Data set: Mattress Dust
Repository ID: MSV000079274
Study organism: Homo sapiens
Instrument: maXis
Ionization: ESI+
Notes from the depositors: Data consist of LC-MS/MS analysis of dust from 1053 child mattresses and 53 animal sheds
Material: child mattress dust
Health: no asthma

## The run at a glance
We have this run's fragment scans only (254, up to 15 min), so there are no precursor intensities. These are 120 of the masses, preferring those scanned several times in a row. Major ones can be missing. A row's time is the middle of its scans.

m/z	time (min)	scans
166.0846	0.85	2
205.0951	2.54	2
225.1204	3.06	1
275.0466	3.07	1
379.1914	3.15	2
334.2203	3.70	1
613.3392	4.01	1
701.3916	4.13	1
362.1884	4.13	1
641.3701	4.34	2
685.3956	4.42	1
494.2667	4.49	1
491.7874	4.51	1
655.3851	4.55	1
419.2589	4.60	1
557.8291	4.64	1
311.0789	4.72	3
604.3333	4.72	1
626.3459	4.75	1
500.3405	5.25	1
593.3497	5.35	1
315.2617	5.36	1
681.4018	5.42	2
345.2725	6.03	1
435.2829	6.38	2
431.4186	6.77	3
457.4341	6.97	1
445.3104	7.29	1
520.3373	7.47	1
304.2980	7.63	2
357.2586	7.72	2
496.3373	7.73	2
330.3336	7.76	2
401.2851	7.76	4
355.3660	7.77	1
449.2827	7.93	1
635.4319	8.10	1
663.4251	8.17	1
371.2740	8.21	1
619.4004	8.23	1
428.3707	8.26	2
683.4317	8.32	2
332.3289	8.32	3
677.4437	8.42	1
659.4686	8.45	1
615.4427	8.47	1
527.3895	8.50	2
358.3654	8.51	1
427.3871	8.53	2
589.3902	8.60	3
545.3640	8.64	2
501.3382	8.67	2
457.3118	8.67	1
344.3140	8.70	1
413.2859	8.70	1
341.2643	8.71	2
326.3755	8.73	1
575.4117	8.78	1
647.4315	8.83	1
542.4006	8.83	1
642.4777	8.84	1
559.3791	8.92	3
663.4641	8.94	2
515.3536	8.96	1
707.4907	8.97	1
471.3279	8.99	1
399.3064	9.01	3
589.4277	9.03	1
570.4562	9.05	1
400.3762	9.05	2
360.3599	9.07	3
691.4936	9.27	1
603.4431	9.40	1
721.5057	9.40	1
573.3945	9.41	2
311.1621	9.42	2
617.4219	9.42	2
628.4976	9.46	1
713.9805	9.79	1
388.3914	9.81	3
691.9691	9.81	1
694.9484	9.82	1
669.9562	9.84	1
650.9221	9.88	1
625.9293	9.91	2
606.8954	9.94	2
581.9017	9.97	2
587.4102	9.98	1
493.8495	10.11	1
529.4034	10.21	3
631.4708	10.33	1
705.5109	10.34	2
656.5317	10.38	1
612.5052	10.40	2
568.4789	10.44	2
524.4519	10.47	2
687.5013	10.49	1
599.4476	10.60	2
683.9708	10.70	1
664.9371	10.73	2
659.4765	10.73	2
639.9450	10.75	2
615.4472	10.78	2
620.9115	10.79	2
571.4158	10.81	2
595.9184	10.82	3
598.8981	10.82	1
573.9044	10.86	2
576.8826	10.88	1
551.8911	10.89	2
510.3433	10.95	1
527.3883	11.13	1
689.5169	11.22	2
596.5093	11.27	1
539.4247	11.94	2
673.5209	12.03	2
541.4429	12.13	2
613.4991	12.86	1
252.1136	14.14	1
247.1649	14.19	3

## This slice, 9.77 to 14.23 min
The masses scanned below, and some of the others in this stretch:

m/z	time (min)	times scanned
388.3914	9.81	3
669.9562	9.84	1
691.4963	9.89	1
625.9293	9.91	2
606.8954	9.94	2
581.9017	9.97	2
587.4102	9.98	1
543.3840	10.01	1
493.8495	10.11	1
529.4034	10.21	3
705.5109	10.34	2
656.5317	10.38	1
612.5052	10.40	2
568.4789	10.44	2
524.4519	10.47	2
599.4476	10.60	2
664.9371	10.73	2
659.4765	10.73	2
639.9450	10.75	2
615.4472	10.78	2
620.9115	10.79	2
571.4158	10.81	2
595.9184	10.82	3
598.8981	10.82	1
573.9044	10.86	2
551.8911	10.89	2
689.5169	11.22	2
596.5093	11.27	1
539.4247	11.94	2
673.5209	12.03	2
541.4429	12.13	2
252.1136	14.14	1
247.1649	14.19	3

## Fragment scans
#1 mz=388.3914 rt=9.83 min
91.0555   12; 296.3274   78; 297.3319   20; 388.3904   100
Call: Ion formula probably C27H50N+. A better scan would help confirm this.

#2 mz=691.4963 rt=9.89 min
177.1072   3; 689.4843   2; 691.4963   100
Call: Ion formula probably C35H72NaO11+. A better scan would help confirm this.

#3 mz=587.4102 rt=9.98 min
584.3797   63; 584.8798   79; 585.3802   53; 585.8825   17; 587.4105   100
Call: Ion formula C30H60NaO9+; adduct and structure open. Another ion of the same compound would help confirm this. Some main peaks are unassigned, so the spectrum may be mixed.

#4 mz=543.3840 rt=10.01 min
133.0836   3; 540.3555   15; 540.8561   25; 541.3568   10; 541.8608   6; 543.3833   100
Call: Ion formula probably C28H56NaO8+. Another ion of the same compound would help confirm this.

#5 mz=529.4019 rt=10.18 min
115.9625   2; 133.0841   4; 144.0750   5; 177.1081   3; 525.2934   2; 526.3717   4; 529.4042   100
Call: Ion formula probably C28H58NaO7+. Another ion of the same compound would help confirm this.

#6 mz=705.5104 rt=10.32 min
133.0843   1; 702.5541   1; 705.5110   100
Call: Ion formula C36H74NaO11+; adduct and structure open. Another ion of the same compound would help confirm this.

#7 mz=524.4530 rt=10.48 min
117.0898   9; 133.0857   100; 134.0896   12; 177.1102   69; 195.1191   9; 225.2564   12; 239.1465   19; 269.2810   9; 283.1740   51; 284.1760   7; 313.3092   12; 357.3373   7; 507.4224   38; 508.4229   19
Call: [M+NH4]+ of C28H58O7; a weak lead is CCCCCCCCCCCCCCCCOCCOCCOCCOCCOCCOCCO or something close to it. Confidence 0.52.
Ranked candidates for C28H58O7 [M+NH4]+: 41% CCCCCCCCCCCCCCCCOCCOCCOCCOCCOCCOCCO | 59% not listed
Peaks: 508.4229 C27H58NO7+ (loss of CH4) | 507.4224 C28H59O7+ (loss of NH3) | 283.1740 C12H27O7+ | 269.2810 C18H37O+ | 239.1465 C10H23O6+ | 225.2564 C16H33+ | 117.0898 C6H13O2+

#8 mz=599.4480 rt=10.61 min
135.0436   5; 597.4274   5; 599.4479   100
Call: Likely formula C32H64O8 ([M+Na]+, ion C32H64NaO8+). Another ion of the same compound would help confirm this. Confidence 0.87.
Peaks: 599.4479 precursor | 135.0436 C8H7O2+

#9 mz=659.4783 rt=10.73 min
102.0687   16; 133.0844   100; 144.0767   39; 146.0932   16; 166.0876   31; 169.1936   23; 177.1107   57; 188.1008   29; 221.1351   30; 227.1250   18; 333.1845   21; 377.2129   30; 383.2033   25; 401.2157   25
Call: Ion formula probably C34H68NaO10+. A better scan would help confirm this. Confidence 0.60.
Ranked candidates for C34H68O10 [M+Na]+: 36% CCCCCCCCCCCCCCCCCC(=O)OCCOCCOCCOCCOCCOCCOCCOCCO | 64% not listed
Peaks: 401.2157 C18H34NaO8+ | 169.1936 C12H25+

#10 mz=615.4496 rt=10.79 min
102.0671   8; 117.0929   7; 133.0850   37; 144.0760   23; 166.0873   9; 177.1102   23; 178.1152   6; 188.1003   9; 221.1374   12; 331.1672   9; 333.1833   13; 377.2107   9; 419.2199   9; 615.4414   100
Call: Likely formula C32H64O9 ([M+Na]+, ion C32H64NaO9+). Another ion of the same compound would help confirm this. Confidence 0.71.
Peaks: 615.4414 precursor | 419.2199 C18H36NaO9+ | 377.2107 C16H34NaO8+

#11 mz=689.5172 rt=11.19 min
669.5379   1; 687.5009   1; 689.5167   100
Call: Ion formula probably C38H74O8P+. A better scan would help confirm this.

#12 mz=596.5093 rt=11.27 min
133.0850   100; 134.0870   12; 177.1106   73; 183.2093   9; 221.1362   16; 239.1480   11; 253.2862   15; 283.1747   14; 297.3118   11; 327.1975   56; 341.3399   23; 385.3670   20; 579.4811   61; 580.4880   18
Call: [M+NH4]+ of C32H66O8; a weak lead is CCCCCCCCCCCCCCCCCCOCCOCCOCCOCCOCCOCCOCCO or something close to it. Confidence 0.52. Class: Organooxygen compounds.
Peaks: 579.4811 C32H67O8+ (loss of NH3) | 297.3118 C20H41O+ | 283.1747 C12H27O7+ | 253.2862 C18H37+ | 239.1480 C10H23O6+ | 183.2093 C13H27+

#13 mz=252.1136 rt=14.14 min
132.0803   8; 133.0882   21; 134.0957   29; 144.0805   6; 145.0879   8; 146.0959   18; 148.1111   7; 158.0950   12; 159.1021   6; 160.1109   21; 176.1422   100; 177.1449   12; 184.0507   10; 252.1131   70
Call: Neutral losses: C5H8 to 184.0507. Tentative formulas, best first: C14H19ClNO+, score 0.21. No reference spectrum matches.

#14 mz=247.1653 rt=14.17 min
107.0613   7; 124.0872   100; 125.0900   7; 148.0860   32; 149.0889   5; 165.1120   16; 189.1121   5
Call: Ion formula probably C12H19N6+. Confidence 0.74.
Peaks: 189.1121 C10H13N4+ (loss of C2H6N2) | 165.1120 C8H13N4+ (loss of C4H6N2) | 148.0860 C8H10N3+ (loss of C4H9N3) | 124.0872 C6H10N3+ | 107.0613 C6H7N2+

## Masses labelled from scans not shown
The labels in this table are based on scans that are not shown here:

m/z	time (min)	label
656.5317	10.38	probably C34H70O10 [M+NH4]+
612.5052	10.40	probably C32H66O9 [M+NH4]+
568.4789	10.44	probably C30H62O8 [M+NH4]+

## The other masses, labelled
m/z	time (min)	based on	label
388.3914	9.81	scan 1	tentatively C27H50N+
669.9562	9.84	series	likely an ethoxylated polymer, one of a series 44.026 Da apart in neutral mass
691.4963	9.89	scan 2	tentatively C35H72NaO11+
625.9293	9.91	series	likely an ethoxylated polymer, one of a series 44.026 Da apart in neutral mass
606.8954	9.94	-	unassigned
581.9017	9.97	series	likely an ethoxylated polymer, one of a series 44.026 Da apart in neutral mass
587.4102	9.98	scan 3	probably C30H60NaO9+ (the spectrum may be mixed)
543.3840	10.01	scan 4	tentatively C28H56NaO8+
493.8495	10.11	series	likely an ethoxylated polymer, one of a series 44.026 Da apart in neutral mass
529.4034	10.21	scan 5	tentatively C28H58NaO7+
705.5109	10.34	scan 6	probably C36H74NaO11+
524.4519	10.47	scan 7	tentatively CCCCCCCCCCCCCCCCOCCOCCOCCOCCOCCOCCO or an isomer, C28H58O7 [M+NH4]+, usually a lab contaminant
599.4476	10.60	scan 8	probably C32H64O8 [M+Na]+
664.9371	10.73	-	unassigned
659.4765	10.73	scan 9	tentatively C34H68NaO10+
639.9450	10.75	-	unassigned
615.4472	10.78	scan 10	probably C32H64O9 [M+Na]+
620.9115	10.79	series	likely an ethoxylated polymer, one of a series 44.026 Da apart in neutral mass
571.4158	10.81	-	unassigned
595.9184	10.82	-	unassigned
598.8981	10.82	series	likely an ethoxylated polymer, one of a series 44.026 Da apart in neutral mass
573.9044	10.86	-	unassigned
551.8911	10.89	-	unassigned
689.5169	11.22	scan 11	tentatively C38H74O8P+
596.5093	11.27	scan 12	tentatively CCCCCCCCCCCCCCCCCCOCCOCCOCCOCCOCCOCCOCCO or an isomer, C32H66O8 [M+NH4]+, usually a lab contaminant
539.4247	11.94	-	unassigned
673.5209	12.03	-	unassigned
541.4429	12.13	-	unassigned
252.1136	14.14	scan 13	unassigned
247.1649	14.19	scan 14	tentatively C12H19N6+